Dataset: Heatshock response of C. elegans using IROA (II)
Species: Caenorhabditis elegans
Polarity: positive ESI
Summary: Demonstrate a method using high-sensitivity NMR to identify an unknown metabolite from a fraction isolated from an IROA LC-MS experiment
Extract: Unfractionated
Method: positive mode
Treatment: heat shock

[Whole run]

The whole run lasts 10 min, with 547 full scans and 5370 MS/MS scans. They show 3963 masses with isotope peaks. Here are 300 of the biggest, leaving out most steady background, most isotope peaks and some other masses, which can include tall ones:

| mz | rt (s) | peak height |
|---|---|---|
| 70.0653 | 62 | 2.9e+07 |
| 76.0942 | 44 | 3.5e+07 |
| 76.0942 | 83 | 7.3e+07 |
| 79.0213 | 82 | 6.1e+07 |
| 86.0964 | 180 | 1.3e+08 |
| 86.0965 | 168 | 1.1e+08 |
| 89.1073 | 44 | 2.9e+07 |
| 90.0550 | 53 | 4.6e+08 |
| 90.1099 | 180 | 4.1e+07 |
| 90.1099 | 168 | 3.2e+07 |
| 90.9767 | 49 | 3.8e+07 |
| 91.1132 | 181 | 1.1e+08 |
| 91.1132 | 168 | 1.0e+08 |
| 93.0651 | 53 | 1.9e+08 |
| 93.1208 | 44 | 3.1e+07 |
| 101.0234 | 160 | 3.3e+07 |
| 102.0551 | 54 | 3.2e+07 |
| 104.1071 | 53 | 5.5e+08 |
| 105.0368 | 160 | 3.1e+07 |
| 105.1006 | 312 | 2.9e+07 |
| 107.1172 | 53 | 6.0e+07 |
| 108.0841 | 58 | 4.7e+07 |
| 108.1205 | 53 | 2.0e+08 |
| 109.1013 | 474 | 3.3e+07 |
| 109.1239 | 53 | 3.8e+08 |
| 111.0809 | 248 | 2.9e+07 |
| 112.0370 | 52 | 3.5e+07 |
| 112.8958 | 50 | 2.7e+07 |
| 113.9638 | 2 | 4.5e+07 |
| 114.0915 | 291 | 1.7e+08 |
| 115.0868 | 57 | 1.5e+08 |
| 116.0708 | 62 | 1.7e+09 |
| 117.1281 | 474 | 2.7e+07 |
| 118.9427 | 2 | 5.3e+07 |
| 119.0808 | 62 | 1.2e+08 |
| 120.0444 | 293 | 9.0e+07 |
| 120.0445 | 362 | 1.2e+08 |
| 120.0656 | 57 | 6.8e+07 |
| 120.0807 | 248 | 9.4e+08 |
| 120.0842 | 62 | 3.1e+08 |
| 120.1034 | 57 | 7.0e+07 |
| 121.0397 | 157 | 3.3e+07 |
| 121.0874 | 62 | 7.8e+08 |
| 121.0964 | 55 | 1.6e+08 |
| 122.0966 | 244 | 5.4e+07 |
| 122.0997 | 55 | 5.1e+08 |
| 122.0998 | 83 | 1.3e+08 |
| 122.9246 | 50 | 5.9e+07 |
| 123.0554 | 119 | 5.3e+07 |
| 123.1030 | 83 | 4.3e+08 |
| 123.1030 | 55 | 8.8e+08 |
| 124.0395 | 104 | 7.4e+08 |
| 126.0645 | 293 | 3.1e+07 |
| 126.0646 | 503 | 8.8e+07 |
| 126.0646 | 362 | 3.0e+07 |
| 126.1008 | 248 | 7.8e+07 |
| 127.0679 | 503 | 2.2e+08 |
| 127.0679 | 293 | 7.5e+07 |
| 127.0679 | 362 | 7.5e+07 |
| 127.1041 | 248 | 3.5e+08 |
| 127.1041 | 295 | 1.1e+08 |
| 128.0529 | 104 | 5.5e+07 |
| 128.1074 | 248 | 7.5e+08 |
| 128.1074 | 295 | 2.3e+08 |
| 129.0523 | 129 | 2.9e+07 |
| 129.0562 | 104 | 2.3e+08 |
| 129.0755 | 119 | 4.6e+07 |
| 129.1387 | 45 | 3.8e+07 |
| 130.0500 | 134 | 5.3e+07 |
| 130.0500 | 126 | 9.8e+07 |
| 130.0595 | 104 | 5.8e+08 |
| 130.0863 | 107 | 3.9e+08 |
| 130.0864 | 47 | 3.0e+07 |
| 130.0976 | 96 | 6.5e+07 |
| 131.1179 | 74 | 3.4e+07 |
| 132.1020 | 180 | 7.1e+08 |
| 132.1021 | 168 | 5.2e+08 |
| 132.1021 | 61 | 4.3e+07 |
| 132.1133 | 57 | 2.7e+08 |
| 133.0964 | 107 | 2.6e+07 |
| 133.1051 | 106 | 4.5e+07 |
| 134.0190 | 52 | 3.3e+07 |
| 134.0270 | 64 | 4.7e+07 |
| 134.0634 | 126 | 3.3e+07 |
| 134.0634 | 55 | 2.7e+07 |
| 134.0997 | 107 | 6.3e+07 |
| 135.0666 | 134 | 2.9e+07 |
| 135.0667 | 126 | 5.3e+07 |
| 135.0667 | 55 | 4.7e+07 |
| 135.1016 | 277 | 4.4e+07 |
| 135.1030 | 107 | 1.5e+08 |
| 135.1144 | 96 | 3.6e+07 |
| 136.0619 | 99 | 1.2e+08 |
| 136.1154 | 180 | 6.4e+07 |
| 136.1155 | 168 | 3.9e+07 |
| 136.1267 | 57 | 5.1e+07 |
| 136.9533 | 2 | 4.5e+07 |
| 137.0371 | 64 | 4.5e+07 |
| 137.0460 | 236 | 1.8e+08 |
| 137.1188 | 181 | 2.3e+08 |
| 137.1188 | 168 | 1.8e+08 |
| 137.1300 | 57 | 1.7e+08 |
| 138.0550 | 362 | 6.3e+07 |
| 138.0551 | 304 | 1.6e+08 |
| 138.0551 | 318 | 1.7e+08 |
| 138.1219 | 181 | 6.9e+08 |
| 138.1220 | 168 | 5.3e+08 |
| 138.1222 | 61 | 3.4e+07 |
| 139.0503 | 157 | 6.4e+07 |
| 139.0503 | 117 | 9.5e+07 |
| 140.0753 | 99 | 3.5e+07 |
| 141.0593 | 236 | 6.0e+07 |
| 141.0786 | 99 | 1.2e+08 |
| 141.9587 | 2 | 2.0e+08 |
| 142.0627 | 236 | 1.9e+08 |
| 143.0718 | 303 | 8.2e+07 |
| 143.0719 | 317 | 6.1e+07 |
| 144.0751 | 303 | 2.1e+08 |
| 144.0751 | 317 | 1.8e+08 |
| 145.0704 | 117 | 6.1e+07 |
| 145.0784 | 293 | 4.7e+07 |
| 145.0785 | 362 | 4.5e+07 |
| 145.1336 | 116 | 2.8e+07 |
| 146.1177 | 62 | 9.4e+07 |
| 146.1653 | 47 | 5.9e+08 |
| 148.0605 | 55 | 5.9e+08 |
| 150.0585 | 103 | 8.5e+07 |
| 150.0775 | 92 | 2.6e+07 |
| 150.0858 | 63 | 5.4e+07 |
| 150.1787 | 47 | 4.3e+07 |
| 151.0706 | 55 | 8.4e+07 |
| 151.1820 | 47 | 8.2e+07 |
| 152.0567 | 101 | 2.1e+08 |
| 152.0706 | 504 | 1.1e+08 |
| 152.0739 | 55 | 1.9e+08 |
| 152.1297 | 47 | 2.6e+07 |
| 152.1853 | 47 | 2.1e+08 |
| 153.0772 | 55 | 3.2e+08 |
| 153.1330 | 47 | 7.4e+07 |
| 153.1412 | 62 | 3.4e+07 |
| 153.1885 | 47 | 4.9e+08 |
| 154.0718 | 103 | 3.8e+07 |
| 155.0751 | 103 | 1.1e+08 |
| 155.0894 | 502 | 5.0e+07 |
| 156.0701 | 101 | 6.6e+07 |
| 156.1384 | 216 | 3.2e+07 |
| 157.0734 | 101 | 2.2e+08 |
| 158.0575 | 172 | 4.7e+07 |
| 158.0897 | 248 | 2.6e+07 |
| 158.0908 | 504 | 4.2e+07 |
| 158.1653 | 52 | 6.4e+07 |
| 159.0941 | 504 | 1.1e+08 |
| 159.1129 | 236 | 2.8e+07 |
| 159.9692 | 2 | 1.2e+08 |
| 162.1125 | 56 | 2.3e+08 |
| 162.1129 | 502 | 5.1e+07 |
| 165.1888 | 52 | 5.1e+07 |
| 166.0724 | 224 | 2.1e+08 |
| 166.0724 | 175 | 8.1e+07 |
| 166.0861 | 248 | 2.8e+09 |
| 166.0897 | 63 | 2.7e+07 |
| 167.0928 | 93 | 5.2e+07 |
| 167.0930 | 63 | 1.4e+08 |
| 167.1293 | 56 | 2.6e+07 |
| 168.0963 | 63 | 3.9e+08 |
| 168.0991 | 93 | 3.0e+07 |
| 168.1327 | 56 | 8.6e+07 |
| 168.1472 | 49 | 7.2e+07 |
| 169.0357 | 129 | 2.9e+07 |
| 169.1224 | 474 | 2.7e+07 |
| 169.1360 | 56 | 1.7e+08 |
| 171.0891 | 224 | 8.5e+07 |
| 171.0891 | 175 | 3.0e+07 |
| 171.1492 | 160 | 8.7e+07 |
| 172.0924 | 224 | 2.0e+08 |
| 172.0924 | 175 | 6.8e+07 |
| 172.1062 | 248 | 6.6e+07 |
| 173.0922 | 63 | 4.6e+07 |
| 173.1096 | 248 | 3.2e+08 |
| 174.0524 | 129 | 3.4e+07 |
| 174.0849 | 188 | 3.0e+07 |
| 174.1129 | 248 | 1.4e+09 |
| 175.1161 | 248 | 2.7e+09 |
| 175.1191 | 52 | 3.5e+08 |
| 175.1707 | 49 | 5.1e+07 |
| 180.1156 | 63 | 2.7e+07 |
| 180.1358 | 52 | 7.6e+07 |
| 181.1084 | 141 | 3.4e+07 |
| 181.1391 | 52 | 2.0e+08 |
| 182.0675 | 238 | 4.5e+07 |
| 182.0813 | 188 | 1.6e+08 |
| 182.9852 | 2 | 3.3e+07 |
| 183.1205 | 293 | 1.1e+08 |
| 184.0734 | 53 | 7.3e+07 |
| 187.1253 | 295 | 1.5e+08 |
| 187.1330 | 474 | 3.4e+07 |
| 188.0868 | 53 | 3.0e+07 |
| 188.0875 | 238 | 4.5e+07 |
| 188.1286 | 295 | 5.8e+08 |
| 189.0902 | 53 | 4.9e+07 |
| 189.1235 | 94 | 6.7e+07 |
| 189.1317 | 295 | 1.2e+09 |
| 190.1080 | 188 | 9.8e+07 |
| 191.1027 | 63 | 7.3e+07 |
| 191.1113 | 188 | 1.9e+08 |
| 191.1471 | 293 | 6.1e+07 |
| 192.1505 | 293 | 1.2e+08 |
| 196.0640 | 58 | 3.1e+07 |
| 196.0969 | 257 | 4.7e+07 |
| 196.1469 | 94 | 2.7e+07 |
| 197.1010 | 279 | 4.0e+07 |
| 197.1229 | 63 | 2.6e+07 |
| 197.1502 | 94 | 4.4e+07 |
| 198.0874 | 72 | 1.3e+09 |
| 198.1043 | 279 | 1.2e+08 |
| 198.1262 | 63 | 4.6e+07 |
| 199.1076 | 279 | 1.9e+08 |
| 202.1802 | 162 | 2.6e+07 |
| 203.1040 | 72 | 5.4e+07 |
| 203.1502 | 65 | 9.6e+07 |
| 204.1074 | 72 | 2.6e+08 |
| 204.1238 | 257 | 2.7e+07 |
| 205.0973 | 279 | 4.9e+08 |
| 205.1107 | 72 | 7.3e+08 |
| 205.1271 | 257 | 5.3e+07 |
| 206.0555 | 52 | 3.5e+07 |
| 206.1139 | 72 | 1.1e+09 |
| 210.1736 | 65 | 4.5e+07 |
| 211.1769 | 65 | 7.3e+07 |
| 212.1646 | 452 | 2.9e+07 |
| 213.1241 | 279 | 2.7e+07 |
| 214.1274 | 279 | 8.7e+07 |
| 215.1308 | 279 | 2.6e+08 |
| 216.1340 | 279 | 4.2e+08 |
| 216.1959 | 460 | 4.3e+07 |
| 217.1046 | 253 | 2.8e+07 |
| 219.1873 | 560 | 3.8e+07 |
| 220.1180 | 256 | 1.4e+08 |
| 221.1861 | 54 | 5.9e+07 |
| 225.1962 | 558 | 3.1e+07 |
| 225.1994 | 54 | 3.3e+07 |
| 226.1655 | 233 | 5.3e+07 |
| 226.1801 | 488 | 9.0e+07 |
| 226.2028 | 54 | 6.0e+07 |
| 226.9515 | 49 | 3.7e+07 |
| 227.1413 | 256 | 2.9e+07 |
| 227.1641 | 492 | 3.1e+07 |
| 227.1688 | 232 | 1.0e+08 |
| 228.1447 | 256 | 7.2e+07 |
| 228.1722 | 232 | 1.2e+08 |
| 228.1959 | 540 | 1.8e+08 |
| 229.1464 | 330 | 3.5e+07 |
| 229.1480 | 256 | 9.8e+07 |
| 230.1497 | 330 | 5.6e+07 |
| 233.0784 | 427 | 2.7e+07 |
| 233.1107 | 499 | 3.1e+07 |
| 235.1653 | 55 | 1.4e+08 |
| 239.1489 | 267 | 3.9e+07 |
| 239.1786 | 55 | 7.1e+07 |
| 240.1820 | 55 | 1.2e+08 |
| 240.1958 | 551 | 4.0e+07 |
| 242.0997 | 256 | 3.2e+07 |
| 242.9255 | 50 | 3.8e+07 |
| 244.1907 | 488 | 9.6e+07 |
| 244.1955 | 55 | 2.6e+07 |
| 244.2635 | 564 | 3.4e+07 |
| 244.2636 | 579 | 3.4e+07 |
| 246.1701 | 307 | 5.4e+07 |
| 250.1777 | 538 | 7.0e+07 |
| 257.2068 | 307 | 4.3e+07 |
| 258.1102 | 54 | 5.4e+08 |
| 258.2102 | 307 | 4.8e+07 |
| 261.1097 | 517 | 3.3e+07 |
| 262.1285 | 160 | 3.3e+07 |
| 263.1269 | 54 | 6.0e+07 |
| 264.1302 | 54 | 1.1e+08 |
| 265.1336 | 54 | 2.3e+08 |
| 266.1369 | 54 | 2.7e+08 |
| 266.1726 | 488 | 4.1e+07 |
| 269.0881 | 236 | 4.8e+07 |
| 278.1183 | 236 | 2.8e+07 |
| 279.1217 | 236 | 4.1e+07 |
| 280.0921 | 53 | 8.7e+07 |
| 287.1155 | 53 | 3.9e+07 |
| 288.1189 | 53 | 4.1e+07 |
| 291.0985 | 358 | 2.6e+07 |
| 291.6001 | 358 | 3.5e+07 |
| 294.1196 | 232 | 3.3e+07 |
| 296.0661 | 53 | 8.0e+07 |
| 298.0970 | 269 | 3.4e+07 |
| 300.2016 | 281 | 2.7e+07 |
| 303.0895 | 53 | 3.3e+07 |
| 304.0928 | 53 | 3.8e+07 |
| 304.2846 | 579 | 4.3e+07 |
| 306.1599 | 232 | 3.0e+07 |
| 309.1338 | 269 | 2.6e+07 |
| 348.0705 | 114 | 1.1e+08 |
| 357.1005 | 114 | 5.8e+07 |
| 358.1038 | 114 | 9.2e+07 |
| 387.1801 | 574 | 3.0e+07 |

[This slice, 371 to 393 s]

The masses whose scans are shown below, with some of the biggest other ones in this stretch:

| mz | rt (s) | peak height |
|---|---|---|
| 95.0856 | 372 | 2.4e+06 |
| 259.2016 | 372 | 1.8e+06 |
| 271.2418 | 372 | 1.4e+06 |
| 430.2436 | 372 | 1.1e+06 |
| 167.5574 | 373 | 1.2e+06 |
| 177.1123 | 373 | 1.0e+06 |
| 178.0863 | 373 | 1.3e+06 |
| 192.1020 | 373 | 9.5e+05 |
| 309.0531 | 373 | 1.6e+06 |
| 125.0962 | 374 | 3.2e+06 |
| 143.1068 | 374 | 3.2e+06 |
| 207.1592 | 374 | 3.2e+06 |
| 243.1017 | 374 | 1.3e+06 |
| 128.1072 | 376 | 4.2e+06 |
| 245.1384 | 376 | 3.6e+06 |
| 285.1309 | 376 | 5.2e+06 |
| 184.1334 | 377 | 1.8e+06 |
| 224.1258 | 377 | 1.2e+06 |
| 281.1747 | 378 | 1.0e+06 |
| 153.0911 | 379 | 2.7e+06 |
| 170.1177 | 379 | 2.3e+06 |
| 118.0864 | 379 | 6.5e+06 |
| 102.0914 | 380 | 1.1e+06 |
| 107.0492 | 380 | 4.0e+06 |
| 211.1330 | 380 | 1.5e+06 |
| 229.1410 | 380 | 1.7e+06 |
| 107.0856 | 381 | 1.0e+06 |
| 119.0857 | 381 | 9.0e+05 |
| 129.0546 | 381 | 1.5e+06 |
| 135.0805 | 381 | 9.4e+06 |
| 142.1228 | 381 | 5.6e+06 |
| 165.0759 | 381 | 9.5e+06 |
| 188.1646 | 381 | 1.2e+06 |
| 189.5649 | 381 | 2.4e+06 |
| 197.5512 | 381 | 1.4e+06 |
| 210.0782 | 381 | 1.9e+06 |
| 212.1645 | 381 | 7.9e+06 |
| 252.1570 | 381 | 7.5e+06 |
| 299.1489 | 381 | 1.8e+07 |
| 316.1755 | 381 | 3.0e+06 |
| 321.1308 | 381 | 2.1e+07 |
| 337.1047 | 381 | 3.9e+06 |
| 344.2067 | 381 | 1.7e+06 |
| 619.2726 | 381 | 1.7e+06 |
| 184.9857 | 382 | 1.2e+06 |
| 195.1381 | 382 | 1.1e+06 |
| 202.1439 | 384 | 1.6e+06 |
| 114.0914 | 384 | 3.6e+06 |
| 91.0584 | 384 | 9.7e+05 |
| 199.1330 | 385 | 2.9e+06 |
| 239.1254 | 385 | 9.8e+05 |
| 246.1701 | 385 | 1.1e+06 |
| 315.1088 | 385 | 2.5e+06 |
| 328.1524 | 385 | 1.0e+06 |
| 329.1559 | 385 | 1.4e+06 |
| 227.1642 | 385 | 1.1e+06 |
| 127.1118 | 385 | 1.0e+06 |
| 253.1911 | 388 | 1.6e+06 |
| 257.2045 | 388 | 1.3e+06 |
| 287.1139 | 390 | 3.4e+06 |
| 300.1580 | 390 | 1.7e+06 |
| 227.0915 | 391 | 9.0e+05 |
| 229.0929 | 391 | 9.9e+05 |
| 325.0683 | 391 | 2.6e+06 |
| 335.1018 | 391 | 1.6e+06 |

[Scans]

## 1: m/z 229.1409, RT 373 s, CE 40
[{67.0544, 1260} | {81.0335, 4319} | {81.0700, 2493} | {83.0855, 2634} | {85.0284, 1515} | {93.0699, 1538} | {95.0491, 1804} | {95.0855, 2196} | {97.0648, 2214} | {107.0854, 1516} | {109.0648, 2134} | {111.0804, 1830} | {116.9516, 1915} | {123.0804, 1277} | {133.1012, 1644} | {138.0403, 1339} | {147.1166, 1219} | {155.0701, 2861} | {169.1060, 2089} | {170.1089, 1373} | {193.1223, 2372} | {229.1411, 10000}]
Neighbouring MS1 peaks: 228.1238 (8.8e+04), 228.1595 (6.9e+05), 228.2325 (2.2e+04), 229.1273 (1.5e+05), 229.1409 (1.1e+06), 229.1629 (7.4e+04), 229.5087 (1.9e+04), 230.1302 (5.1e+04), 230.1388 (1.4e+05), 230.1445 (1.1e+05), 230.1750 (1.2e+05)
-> Small ions: 155.0701 C8H11O3+.

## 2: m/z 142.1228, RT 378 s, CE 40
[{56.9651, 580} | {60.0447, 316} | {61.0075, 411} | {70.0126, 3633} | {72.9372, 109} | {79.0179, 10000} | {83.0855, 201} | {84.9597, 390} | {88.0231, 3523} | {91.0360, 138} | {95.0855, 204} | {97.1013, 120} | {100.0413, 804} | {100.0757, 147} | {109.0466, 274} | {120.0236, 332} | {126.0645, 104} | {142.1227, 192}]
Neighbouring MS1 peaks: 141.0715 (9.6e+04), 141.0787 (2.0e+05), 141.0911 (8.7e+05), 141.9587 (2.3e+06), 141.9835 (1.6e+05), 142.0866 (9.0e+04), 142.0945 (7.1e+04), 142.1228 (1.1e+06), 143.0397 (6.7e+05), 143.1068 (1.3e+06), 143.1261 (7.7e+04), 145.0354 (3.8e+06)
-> Best ion formula, uncertain: C8H16NO+. This spectrum alone may not be enough to confirm it. Much of the strong signal is not assigned to this ion. The spectrum may be mixed.

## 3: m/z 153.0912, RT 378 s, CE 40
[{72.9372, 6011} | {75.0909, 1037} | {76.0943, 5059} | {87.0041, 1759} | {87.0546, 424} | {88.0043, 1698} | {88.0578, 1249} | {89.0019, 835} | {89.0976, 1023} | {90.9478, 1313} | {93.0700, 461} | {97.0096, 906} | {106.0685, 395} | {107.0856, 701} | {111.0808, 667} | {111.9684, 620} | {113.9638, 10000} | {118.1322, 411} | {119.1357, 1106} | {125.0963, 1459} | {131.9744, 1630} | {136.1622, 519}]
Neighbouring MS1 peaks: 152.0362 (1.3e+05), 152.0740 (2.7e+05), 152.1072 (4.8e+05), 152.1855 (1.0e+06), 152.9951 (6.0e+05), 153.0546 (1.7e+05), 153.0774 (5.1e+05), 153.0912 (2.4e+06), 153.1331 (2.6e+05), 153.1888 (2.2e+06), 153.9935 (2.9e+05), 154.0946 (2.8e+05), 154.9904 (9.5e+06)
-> Best ion formula, uncertain: C9H13O2+. This ion alone may not settle the call. Much of the strong signal is not assigned to this ion. The spectrum may be mixed.

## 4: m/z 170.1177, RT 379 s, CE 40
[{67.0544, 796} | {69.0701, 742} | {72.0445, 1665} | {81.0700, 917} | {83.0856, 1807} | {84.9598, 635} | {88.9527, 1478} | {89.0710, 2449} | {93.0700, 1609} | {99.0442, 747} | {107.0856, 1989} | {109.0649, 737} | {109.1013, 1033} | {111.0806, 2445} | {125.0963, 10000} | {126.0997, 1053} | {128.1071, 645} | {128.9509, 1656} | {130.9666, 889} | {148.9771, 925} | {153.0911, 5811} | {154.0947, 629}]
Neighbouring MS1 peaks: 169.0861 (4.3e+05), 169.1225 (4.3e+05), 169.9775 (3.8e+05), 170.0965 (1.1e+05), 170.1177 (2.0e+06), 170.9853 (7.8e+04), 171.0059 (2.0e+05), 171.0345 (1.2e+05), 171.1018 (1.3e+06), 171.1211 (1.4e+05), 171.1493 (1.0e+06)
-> Ion formula C9H16NO2+; adduct and structure open. Confidence 0.99.
Peaks: m/z 67.0544 C5H7+ loss of C4H9NO2; m/z 69.0701 C5H9+ loss of C4H7NO2; m/z 72.0445 C3H6NO+ loss of C6H10O; m/z 81.0700 C6H9+ loss of C3H7NO2; m/z 83.0856 C6H11+ loss of C3H5NO2; m/z 93.0700 C7H9+ loss of C2H7NO2; m/z 99.0442 C5H7O2+ loss of C4H9N; m/z 107.0856 C8H11+ loss of CH5NO2; m/z 109.0649 C7H9O+ loss of C2H7NO; m/z 109.1013 C8H13+ loss of CH3NO2; m/z 111.0806 C7H11O+ loss of C2H5NO; m/z 125.0963 C8H13O+ loss of CH3NO; m/z 128.1071 C7H14NO+ loss of C2H2O; m/z 153.0911 C9H13O2+ loss of NH3

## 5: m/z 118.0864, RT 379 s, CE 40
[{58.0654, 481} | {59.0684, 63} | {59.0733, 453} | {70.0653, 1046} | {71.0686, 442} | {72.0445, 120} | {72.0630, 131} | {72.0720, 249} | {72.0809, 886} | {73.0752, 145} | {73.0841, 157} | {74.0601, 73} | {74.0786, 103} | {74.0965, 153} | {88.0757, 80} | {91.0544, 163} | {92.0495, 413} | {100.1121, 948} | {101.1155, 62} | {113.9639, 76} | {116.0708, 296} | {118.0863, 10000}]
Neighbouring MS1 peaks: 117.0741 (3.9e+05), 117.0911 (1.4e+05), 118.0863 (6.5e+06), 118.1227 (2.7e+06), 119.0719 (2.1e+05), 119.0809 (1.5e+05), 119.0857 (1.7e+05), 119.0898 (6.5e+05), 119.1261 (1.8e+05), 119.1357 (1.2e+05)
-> Ion formula C5H12NO2+; adduct and structure open. Confidence 1.00. Likely class: Carboxylic acids and derivatives.
Peaks: m/z 58.0654 C3H8N+ loss of C2H4O2; m/z 70.0653 C4H8N+ loss of CH4O2; m/z 72.0445 C3H6NO+ loss of C2H6O; m/z 72.0809 C4H10N+ loss of CH2O2; m/z 74.0601 C3H8NO+ loss of C2H4O; m/z 74.0965 C4H12N+ loss of CO2; m/z 88.0757 C4H10NO+ loss of CH2O; m/z 118.0863 precursor

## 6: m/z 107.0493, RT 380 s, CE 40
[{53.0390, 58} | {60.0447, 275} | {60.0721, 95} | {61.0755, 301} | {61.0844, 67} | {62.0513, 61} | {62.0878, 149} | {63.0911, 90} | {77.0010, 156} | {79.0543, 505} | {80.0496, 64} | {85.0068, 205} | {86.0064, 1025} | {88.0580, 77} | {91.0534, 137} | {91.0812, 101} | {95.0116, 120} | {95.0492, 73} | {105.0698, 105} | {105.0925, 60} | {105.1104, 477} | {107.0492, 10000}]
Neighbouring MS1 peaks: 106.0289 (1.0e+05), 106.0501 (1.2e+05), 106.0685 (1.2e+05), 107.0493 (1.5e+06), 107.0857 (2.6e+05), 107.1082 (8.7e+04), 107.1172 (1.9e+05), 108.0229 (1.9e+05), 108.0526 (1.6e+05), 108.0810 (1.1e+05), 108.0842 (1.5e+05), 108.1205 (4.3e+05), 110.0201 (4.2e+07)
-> Best ion formula, uncertain: C7H7O+.

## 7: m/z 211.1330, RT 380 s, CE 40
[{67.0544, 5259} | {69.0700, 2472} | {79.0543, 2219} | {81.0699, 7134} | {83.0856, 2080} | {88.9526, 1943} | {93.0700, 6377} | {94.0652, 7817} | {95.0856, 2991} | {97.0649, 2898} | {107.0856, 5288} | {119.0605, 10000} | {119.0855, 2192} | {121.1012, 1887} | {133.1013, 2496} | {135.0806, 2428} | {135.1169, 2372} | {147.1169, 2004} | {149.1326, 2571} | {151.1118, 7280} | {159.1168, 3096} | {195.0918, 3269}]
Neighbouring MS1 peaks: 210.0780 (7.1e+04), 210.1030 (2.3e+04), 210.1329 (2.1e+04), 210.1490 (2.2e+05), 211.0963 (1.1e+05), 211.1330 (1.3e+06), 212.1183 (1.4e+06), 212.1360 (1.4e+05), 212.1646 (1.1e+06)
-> Ion C12H19O3+, likely [M+H]+ of C12H18O3; structure open. Confidence 0.75.
Peaks: m/z 67.0544 C5H7+ loss of C7H12O3; m/z 69.0700 C5H9+ loss of C7H10O3; m/z 79.0543 C6H7+ loss of C6H12O3; m/z 81.0699 C6H9+ loss of C6H10O3; m/z 83.0856 C6H11+ loss of C6H8O3; m/z 93.0700 C7H9+ loss of C5H10O3; m/z 95.0856 C7H11+ loss of C5H8O3; m/z 97.0649 C6H9O+ loss of C6H10O2; m/z 107.0856 C8H11+ loss of C4H8O3; m/z 119.0855 C9H11+ loss of C3H8O3; m/z 121.1012 C9H13+ loss of C3H6O3; m/z 133.1013 C10H13+ loss of C2H6O3; m/z 135.0806 C9H11O+ loss of C3H8O2; m/z 135.1169 C10H15+ loss of C2H4O3; m/z 147.1169 C11H15+ loss of CH2O2 + H2O; m/z 149.1326 C11H17+ loss of CH2O3; m/z 151.1118 C10H15O+ loss of C2H4O2

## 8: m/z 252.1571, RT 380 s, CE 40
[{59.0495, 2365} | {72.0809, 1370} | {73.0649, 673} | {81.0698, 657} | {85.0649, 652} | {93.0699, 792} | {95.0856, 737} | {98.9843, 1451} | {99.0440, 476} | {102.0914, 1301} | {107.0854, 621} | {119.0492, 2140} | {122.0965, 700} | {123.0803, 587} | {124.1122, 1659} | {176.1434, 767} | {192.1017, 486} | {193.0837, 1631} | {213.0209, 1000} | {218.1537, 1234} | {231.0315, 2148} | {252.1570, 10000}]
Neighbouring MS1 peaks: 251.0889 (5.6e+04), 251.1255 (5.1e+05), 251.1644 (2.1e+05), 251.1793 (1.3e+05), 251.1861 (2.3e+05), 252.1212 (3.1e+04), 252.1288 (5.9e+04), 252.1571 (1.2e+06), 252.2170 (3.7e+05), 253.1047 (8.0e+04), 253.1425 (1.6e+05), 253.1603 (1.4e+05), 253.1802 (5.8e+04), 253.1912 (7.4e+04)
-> Losses from the precursor: C3H9N to 193.0837. Small ions: 124.1122 C8H14N+, 102.0914 C5H12NO+, 99.0440 C5H7O2+, 95.0856 C7H11+, 85.0649 C5H9O+, 81.0698 C6H9+, 73.0649 C4H9O+, 72.0809 C4H10N+, 59.0495 C3H7O+.

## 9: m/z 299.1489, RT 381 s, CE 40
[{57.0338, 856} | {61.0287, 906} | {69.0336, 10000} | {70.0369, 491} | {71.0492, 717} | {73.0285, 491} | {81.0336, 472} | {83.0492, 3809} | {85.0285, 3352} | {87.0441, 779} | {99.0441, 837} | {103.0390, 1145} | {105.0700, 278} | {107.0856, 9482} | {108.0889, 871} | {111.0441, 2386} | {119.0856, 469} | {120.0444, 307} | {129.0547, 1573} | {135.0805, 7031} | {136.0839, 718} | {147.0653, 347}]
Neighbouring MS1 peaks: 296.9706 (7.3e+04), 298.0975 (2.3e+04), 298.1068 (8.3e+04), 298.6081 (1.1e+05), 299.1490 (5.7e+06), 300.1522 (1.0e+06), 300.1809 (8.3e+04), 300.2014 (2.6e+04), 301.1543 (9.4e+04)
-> Ion C15H23O6+, likely [M+H]+ of C15H22O6; structure open. Confidence 0.97.
Peaks: m/z 57.0338 C3H5O+; m/z 61.0287 C2H5O2+; m/z 69.0336 C4H5O+; m/z 71.0492 C4H7O+; m/z 73.0285 C3H5O2+; m/z 81.0336 C5H5O+; m/z 83.0492 C5H7O+; m/z 85.0285 C4H5O2+; m/z 87.0441 C4H7O2+; m/z 99.0441 C5H7O2+; m/z 103.0390 C4H7O3+ loss of C11H16O3; m/z 107.0856 C8H11+ loss of C7H12O6; m/z 111.0441 C6H7O2+ loss of C9H16O4; m/z 119.0856 C9H11+ loss of C6H12O6; m/z 129.0547 C6H9O3+ loss of C9H14O3; m/z 135.0805 C9H11O+ loss of C6H12O5
Possible structures for C15H22O6 [M+H]+ (probability): Cc1ccc(C2OCC(O)C(C(O)C(O)CO)O2)cc1C 0.14; Cc1ccc(C2OC(CO)C(O)C(C(O)CO)O2)cc1C 0.11; Cc1ccc(C2OCC(O)C(C(O)C(O)CO)O2)c(C)c1 0.05; not listed 0.70

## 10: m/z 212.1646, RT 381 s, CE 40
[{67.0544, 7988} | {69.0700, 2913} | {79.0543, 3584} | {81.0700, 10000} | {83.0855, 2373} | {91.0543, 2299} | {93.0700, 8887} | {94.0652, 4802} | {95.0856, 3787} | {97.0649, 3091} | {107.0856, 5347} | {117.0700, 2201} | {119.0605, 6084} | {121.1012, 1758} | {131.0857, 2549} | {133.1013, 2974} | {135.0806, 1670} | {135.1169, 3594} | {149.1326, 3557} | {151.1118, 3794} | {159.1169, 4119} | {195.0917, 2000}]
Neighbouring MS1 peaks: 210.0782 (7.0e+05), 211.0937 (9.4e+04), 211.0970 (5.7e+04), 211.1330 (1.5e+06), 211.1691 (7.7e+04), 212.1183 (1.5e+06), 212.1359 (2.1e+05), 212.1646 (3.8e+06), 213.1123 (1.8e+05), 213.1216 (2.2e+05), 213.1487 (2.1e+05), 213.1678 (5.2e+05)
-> Ion C12H22NO2+, likely [M+H]+ of C12H21NO2; structure open. Confidence 0.76.
Peaks: m/z 67.0544 C5H7+ loss of C7H15NO2; m/z 69.0700 C5H9+ loss of C7H13NO2; m/z 79.0543 C6H7+ loss of C6H15NO2; m/z 81.0700 C6H9+ loss of C6H13NO2; m/z 83.0855 C6H11+ loss of C6H11NO2; m/z 91.0543 C7H7+; m/z 93.0700 C7H9+ loss of C5H13NO2; m/z 94.0652 C6H8N+ loss of C6H14O2; m/z 95.0856 C7H11+ loss of C5H11NO2; m/z 97.0649 C6H9O+ loss of C6H13NO; m/z 107.0856 C8H11+ loss of C4H11NO2; m/z 117.0700 C9H9+; m/z 121.1012 C9H13+ loss of C3H9NO2; m/z 131.0857 C10H11+; m/z 133.1013 C10H13+; m/z 135.0806 C9H11O+; m/z 135.1169 C10H15+ loss of C2H7NO2; m/z 149.1326 C11H17+ loss of CH5NO2; m/z 151.1118 C10H15O+ loss of C2H7NO; m/z 159.1169 C12H15+ loss of 2 H2O + NH3

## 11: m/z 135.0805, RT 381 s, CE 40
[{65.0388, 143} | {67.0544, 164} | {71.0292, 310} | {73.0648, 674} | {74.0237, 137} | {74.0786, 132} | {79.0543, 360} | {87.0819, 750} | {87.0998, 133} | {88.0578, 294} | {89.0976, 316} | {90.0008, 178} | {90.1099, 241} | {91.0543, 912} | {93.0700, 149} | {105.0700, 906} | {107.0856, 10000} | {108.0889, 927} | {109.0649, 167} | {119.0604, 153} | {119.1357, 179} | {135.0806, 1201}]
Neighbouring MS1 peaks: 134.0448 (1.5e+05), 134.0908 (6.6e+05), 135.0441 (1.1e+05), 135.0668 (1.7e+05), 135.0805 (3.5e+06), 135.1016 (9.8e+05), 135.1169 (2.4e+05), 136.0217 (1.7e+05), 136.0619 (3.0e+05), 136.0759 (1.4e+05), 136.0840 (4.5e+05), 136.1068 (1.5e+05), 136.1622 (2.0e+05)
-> Comes out with scan 9, which has this ion among its fragments, so it may be a piece formed before the scan. Going by this scan only: Ion C9H11O+, likely [M+H]+ of C9H10O; structure open. Confidence 0.86. Likely class: Benzene and substituted derivatives.
Peaks: m/z 91.0543 C7H7+ loss of C2H4O; m/z 105.0700 C8H9+ loss of CH2O; m/z 107.0856 C8H11+ loss of CO; m/z 135.0806 precursor
Possible structures for C9H10O [M+H]+ (probability): 3,4-Dimethylbenzaldehyde, Cc1ccc(C=O)cc1C 0.15; 2,4-Dimethylbenzaldehyde, Cc1ccc(C=O)c(C)c1 0.07; 3,5-Dimethylbenzaldehyde, Cc1cc(C)cc(C=O)c1 0.04; not listed 0.74

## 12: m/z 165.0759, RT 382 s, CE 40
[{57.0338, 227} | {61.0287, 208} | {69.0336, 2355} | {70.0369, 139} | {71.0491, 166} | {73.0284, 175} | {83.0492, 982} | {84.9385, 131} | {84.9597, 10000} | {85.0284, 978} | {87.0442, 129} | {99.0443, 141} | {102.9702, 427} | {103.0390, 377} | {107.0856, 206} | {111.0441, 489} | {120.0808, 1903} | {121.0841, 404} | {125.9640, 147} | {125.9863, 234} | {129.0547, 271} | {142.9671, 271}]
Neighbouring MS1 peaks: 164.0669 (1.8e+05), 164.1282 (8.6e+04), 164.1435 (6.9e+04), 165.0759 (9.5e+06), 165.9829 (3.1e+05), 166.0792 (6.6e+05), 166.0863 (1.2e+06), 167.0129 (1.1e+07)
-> Unassigned.

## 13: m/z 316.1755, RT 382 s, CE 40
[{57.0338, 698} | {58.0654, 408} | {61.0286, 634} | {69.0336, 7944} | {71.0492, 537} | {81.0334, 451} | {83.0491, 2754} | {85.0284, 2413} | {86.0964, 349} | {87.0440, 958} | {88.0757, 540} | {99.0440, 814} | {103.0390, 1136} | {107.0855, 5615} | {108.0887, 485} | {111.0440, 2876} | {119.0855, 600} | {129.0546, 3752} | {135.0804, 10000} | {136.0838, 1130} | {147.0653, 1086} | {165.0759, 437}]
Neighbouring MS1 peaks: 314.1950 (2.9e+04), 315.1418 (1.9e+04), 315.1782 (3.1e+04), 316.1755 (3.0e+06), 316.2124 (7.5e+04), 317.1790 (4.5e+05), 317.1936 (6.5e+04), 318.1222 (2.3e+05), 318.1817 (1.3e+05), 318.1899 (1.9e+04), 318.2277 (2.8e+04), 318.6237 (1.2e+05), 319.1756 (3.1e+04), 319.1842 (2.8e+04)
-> Elutes with scan 9, and the two masses fit one molecule, C15H22O6, as [M+H]+ there and [M+NH4]+ here. The ion is then C15H26NO6+.
Peaks: m/z 57.0338 C3H5O+; m/z 61.0286 C2H5O2+; m/z 69.0336 C4H5O+; m/z 71.0492 C4H7O+; m/z 81.0334 C5H5O+; m/z 83.0491 C5H7O+; m/z 85.0284 C4H5O2+; m/z 87.0440 C4H7O2+; m/z 99.0440 C5H7O2+; m/z 103.0390 C4H7O3+; m/z 107.0855 C8H11+; m/z 111.0440 C6H7O2+; m/z 119.0855 C9H11+ loss of C6H15NO6; m/z 129.0546 C6H9O3+ loss of C9H17NO3; m/z 135.0804 C9H11O+ loss of C6H15NO5; m/z 147.0653 C6H11O4+ loss of C9H15NO2; m/z 165.0759 C6H13O5+ loss of C9H13NO

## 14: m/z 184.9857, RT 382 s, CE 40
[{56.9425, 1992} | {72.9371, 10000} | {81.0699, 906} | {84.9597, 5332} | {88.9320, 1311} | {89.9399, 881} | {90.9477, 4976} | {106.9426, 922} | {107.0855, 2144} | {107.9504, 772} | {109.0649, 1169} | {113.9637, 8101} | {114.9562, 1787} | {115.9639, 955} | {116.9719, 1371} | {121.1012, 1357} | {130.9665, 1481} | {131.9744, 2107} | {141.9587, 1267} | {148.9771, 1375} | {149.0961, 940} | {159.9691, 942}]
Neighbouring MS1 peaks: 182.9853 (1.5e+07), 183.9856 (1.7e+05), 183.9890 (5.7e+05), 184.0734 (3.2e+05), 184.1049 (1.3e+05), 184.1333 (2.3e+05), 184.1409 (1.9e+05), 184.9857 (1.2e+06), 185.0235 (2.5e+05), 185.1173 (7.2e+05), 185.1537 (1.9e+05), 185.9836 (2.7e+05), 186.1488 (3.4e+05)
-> Reads as inorganic or metal-containing ion. Confidence 0.80. The spectrum may be mixed.

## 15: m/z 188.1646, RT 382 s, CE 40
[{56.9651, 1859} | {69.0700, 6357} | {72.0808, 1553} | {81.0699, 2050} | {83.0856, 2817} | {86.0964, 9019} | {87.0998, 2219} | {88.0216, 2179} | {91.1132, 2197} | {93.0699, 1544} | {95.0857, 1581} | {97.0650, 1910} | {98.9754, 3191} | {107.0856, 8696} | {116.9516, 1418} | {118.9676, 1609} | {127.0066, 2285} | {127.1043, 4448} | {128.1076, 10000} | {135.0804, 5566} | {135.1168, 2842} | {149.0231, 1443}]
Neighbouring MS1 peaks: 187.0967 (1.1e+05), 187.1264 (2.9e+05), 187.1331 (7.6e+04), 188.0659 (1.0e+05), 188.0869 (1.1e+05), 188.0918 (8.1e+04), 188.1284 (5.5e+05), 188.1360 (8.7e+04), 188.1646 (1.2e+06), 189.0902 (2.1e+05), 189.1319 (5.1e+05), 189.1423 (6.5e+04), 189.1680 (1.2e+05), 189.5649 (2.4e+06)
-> Ion formula C10H22NO2+; adduct and structure open. Confidence 0.98.
Peaks: m/z 69.0700 C5H9+ loss of C5H13NO2; m/z 72.0808 C4H10N+ loss of C6H12O2; m/z 81.0699 C6H9+; m/z 83.0856 C6H11+ loss of C4H11NO2; m/z 86.0964 C5H12N+ loss of C5H10O2; m/z 93.0699 C7H9+; m/z 95.0857 C7H11+; m/z 97.0650 C6H9O+; m/z 107.0856 C8H11+; m/z 128.1076 C7H14NO+ loss of C3H8O; m/z 135.1168 C10H15+ loss of 2 H2O + NH3

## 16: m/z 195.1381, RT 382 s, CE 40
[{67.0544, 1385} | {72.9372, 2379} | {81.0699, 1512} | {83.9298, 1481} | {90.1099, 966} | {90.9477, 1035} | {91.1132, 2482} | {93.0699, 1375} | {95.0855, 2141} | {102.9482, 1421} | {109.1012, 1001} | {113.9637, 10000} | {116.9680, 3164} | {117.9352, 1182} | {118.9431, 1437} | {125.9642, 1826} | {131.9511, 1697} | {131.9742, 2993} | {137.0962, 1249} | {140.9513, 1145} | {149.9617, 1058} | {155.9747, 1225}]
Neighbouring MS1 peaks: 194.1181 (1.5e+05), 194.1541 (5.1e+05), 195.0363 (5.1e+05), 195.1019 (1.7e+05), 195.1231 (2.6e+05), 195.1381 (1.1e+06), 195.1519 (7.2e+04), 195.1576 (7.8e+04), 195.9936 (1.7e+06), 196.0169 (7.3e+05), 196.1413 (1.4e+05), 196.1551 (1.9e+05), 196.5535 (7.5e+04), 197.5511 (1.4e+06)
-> Ion C12H19O2+, likely [M+H]+ of C12H18O2; structure open. Much of the strong signal is not assigned to this ion. The spectrum may be mixed.

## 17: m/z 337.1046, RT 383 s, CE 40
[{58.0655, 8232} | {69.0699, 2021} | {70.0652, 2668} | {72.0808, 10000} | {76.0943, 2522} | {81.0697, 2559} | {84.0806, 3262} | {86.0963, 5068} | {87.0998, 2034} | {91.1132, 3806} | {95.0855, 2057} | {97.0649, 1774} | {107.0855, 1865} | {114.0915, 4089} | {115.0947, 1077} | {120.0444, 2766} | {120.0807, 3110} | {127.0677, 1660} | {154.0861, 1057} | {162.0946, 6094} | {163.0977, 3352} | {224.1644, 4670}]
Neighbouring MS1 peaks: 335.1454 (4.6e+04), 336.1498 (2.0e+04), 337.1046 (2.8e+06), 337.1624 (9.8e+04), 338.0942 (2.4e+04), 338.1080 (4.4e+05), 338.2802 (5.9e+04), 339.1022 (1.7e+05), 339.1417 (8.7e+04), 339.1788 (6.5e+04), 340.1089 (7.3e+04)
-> Appears at about the same time as scan 9, and together they fit one molecule, C15H22O6, as [M+H]+ there and [M+K]+ here. From this scan alone: Small ions: 163.0977 C8H11N4+, 154.0861 C8H12NO2+, 120.0807 C8H10N+, 114.0915 C6H12NO+, 107.0855 C8H11+, 97.0649 C6H9O+, 95.0855 C7H11+, 86.0963 C5H12N+, 84.0806 C5H10N+, 81.0697 C6H9+, 72.0808 C4H10N+, 70.0652 C4H8N+, 69.0699 C5H9+, 58.0655 C3H8N+.

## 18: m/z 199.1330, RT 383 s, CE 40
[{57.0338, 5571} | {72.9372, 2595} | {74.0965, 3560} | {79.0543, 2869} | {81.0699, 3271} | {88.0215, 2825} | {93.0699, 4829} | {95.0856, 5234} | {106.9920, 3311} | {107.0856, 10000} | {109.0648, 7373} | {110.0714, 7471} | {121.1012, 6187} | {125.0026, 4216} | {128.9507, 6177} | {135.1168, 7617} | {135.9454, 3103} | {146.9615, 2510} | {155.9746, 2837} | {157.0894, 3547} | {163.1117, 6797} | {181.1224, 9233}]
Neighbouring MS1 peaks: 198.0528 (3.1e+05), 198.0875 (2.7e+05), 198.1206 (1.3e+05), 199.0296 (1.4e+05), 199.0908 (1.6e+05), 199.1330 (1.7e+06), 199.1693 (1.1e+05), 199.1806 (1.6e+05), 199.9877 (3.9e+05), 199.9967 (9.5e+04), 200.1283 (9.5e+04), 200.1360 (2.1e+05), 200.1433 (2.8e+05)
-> Ion formula C11H19O3+; adduct and structure open. Confidence 0.98.
Peaks: m/z 57.0338 C3H5O+ loss of C8H14O2; m/z 79.0543 C6H7+ loss of C5H12O3; m/z 81.0699 C6H9+ loss of C5H10O3; m/z 93.0699 C7H9+ loss of C4H10O3; m/z 95.0856 C7H11+ loss of C4H8O3; m/z 107.0856 C8H11+ loss of C3H8O3; m/z 109.0648 C7H9O+ loss of C4H10O2; m/z 121.1012 C9H13+ loss of C2H6O3; m/z 135.1168 C10H15+ loss of CH2O2 + H2O; m/z 163.1117 C11H15O+ loss of 2 H2O; m/z 181.1224 C11H17O2+ loss of H2O

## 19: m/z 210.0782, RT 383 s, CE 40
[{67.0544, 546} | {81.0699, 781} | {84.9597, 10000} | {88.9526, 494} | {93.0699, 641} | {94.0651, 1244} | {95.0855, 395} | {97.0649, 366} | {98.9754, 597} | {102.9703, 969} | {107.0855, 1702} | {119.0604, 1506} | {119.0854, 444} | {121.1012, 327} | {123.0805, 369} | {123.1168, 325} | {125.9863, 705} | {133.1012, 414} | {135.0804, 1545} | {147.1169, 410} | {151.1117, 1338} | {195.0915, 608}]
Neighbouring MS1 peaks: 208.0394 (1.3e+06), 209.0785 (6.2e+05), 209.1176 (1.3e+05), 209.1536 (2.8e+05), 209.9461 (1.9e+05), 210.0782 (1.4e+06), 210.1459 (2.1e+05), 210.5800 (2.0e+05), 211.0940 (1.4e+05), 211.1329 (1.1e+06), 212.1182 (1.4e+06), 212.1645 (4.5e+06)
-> Small ions: 119.0604 C7H7N2+, 107.0855 C8H11+, 94.0651 C6H8N+, 93.0699 C7H9+, 81.0699 C6H9+, 67.0544 C5H7+.

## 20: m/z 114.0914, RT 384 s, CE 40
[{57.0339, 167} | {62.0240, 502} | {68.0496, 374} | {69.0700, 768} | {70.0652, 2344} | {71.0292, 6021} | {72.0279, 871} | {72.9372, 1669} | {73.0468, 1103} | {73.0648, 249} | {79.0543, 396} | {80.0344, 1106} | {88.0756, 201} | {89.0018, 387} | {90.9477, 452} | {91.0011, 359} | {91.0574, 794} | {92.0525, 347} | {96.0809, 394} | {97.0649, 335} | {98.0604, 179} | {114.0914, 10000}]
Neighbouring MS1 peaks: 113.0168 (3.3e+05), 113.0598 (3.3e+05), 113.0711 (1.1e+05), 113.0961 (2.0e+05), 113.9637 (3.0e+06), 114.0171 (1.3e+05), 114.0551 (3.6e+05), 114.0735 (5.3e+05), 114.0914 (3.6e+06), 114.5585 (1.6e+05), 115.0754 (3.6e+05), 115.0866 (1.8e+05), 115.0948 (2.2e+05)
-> Ion C6H12NO+, likely [M+H]+ of C6H11NO; structure open. The spectrum may be mixed.

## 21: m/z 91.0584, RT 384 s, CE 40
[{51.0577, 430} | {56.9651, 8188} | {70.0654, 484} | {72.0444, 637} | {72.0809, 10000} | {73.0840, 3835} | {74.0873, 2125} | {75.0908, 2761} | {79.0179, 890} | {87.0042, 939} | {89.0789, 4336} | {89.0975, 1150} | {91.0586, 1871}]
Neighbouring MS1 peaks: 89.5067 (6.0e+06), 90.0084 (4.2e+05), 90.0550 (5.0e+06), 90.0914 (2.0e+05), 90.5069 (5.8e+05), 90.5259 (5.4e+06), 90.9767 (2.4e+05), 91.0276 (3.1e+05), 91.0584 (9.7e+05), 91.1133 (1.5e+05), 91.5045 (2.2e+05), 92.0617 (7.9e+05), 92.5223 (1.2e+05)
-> Best ion formula, uncertain: C3H8NO2+. What was isolated is the M+1 isotope of that ion. The spectrum may be mixed.

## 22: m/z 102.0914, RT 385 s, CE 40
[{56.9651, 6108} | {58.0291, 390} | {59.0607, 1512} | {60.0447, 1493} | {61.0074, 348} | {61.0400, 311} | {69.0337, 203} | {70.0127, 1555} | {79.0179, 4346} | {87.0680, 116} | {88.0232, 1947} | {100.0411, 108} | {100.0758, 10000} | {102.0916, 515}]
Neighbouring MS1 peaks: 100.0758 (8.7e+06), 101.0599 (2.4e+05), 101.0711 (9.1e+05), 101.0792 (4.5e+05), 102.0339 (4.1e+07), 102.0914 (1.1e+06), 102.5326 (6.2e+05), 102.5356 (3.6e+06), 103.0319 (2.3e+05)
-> Ion formula C5H12NO+; adduct and structure open. Much of the strong signal is not assigned to this ion. The spectrum may be mixed.

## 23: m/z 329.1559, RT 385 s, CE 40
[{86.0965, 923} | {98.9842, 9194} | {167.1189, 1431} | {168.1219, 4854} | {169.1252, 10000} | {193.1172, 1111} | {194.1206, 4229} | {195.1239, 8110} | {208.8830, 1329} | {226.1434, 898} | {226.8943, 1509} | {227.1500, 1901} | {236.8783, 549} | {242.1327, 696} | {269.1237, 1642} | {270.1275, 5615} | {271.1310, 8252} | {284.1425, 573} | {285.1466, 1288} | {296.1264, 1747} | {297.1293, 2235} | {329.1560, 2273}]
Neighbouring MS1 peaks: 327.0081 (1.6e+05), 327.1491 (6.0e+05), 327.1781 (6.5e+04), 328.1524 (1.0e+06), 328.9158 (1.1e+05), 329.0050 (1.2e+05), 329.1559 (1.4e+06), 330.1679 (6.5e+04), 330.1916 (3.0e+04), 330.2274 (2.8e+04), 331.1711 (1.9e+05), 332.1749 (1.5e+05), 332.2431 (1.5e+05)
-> Losses from the precursor: CH4O to 297.1293. Small ions: 86.0965 C5H12N+.

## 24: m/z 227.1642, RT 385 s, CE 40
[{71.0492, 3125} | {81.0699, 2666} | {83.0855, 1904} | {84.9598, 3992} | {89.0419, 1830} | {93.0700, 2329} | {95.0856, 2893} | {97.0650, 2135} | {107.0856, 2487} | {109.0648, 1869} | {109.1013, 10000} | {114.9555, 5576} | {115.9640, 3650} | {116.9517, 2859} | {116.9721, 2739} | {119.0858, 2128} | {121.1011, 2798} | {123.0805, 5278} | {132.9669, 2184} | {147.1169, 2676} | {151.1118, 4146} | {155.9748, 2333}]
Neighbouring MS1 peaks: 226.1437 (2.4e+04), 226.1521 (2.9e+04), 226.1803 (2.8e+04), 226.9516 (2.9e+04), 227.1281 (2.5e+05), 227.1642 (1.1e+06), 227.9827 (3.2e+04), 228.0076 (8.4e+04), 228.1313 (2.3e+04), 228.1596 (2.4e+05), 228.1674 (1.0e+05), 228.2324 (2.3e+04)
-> Best ion formula, uncertain: C13H23O3+. Confidence 0.89.
Peaks: m/z 71.0492 C4H7O+ loss of C9H16O2; m/z 81.0699 C6H9+ loss of C7H14O3; m/z 83.0855 C6H11+ loss of C7H12O3; m/z 93.0700 C7H9+ loss of C6H14O3; m/z 95.0856 C7H11+ loss of C6H12O3; m/z 97.0650 C6H9O+ loss of C7H14O2; m/z 107.0856 C8H11+ loss of C5H12O3; m/z 109.0648 C7H9O+ loss of C6H14O2; m/z 109.1013 C8H13+ loss of C5H10O3; m/z 119.0858 C9H11+; m/z 121.1011 C9H13+ loss of C4H10O3; m/z 123.0805 C8H11O+ loss of C5H12O2; m/z 147.1169 C11H15+; m/z 151.1118 C10H15O+ loss of C3H8O2

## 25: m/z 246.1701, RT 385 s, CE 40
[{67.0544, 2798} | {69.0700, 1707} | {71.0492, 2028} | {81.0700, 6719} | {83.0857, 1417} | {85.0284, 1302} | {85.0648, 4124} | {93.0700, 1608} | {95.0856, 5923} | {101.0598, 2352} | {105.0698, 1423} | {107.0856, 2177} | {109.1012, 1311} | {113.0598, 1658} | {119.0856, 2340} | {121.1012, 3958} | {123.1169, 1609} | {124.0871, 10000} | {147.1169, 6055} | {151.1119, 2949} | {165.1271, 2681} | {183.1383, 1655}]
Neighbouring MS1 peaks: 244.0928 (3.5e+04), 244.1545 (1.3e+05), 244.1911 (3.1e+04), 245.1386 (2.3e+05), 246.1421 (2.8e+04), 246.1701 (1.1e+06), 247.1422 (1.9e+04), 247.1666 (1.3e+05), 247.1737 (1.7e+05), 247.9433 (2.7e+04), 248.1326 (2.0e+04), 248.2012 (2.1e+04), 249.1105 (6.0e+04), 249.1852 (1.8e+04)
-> Ion formula C12H24NO4+; adduct and structure open. Confidence 1.00.
Peaks: m/z 67.0544 C5H7+ loss of C7H17NO4; m/z 69.0700 C5H9+ loss of C7H15NO4; m/z 71.0492 C4H7O+ loss of C8H17NO3; m/z 81.0700 C6H9+ loss of C6H15NO4; m/z 83.0857 C6H11+ loss of C6H13NO4; m/z 85.0284 C4H5O2+ loss of C8H19NO2; m/z 85.0648 C5H9O+ loss of C7H15NO3; m/z 93.0700 C7H9+; m/z 95.0856 C7H11+ loss of C5H13NO4; m/z 101.0598 C5H9O2+ loss of C7H15NO2; m/z 105.0698 C8H9+; m/z 107.0856 C8H11+; m/z 109.1012 C8H13+ loss of C4H11NO4; m/z 113.0598 C6H9O2+ loss of C6H15NO2; m/z 119.0856 C9H11+; m/z 121.1012 C9H13+; m/z 123.1169 C9H15+ loss of C3H9NO4; m/z 147.1169 C11H15+; m/z 151.1119 C10H15O+; m/z 165.1271 C11H17O+; m/z 183.1383 C11H19O2+ loss of CH5NO2

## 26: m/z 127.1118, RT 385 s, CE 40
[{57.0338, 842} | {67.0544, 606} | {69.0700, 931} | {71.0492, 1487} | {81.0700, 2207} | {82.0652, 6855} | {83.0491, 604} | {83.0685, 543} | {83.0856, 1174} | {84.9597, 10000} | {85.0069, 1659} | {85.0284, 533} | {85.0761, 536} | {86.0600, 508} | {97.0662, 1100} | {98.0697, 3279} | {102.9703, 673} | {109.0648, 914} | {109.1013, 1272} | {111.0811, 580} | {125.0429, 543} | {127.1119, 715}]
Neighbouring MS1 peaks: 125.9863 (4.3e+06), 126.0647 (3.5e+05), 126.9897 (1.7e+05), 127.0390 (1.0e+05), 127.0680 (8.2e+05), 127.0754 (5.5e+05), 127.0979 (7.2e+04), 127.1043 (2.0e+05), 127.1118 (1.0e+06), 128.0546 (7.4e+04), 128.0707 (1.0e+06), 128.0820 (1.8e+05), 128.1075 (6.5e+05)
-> Ion C8H15O+, likely [M+H]+ of C8H14O; structure open. Much of the strong signal is not assigned to this ion. The spectrum may be mixed.

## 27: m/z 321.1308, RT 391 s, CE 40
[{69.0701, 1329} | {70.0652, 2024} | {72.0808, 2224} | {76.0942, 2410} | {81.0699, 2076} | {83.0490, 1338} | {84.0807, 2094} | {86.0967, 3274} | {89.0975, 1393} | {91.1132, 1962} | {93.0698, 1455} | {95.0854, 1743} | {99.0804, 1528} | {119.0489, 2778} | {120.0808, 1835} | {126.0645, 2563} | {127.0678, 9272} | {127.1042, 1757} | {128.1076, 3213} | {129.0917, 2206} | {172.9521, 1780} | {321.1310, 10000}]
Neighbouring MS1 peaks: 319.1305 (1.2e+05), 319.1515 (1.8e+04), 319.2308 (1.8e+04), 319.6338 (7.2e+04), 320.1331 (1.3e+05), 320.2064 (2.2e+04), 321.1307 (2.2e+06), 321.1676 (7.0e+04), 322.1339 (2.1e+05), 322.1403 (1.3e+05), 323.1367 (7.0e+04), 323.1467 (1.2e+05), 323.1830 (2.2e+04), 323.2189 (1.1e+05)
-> Appears at about the same time as scan 9, and together they fit one molecule, C15H22O6, as [M+H]+ there and [M+Na]+ here. Going by this scan only: Small ions: 120.0808 C8H10N+, 119.0489 C8H7O+, 99.0804 C6H11O+, 95.0854 C7H11+, 93.0698 C7H9+, 86.0967 C5H12N+, 84.0807 C5H10N+, 83.0490 C5H7O+, 81.0699 C6H9+, 72.0808 C4H10N+, 70.0652 C4H8N+, 69.0701 C5H9+.

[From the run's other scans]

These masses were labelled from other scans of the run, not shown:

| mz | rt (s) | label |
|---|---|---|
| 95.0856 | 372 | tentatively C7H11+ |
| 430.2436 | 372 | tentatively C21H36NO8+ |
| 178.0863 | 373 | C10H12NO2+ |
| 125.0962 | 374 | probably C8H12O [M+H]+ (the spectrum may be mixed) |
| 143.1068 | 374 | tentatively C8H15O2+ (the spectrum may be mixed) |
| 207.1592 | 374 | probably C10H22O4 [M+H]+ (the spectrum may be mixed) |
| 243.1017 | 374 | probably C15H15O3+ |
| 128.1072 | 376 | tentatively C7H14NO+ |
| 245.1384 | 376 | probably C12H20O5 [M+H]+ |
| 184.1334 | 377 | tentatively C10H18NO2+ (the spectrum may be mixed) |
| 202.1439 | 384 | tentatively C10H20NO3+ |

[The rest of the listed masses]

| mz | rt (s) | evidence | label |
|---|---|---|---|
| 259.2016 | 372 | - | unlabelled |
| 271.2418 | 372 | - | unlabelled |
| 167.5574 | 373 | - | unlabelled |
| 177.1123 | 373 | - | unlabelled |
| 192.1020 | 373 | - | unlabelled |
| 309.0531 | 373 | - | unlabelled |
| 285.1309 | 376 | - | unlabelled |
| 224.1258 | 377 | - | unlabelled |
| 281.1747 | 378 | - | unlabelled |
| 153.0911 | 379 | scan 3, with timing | C9H13O2+, probably an in-source fragment of the molecule that gives 170.1177 (C9H16NO2+) |
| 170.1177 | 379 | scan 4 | C9H16NO2+ |
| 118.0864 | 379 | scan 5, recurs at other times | C5H12NO2+ (perhaps background, or a peak's tail) |
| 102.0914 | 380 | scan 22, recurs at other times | probably C5H12NO+ (the spectrum may be mixed) (perhaps background, or a peak's tail) |
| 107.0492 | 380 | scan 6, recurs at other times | tentatively C7H7O+ (perhaps background, or a peak's tail) |
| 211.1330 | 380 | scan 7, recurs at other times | probably C12H18O3 [M+H]+ (perhaps background, or a peak's tail) |
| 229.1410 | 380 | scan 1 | unlabelled |
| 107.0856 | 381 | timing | probably an in-source fragment of the molecule that gives 299.1489 (C15H22O6) |
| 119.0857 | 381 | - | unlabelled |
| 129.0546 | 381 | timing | probably an in-source fragment of the molecule that gives 299.1489 (C15H22O6) |
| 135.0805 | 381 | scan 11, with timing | C9H11O+, probably an in-source fragment of the molecule that gives 299.1489 (C15H22O6) |
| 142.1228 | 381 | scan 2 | tentatively C8H16NO+ (the spectrum may be mixed) |
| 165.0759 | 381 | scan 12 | unlabelled |
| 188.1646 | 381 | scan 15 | C10H22NO2+ |
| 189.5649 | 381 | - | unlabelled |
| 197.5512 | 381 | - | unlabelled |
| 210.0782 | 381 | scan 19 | unlabelled |
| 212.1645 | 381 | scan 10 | probably C12H21NO2 [M+H]+ |
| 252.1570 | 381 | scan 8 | unlabelled |
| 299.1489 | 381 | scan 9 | probably C15H22O6 [M+H]+ |
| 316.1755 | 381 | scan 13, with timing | probably [M+NH4]+ of the molecule that gives 299.1489 (C15H22O6) |
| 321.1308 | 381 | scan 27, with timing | probably [M+Na]+ of the molecule that gives 299.1489 (C15H22O6) |
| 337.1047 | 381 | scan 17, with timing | probably [M+K]+ of the molecule that gives 299.1489 (C15H22O6) |
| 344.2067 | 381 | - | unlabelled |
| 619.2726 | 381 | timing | probably [2M+Na]+ of the molecule that gives 299.1489 (C15H22O6) |
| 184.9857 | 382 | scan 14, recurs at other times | probably an inorganic or metal-containing ion (perhaps background, or a peak's tail) |
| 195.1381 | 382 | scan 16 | probably C12H18O2 [M+H]+ (the spectrum may be mixed) |
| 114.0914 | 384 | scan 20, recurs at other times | probably C6H11NO [M+H]+ (the spectrum may be mixed) (perhaps background, or a peak's tail) |
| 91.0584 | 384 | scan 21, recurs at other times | perhaps an isotope peak of C3H8NO2+ (perhaps background, or a peak's tail) |
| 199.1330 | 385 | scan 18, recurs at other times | C11H19O3+ (perhaps background, or a peak's tail) |
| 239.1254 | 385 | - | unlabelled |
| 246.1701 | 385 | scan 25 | C12H24NO4+ |
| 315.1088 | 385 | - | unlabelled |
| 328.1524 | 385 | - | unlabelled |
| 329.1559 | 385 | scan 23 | unlabelled |
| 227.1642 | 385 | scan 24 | tentatively C13H23O3+ |
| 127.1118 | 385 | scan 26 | probably C8H14O [M+H]+ (the spectrum may be mixed) |
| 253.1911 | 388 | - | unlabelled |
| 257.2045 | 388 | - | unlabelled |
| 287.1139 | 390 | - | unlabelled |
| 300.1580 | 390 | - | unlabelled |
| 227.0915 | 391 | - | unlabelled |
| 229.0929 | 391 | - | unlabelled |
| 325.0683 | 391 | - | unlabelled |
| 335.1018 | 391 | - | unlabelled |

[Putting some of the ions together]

- At 381 s, 8 masses probably come from one molecule, C15H22O6: 299.1489 [M+H]+, 321.1308 [M+Na]+, 316.1755 [M+NH4]+, 337.1047 [M+K]+, 619.2726 [2M+Na]+, 107.0856 fragment, 129.0546 fragment and 135.0805 fragment.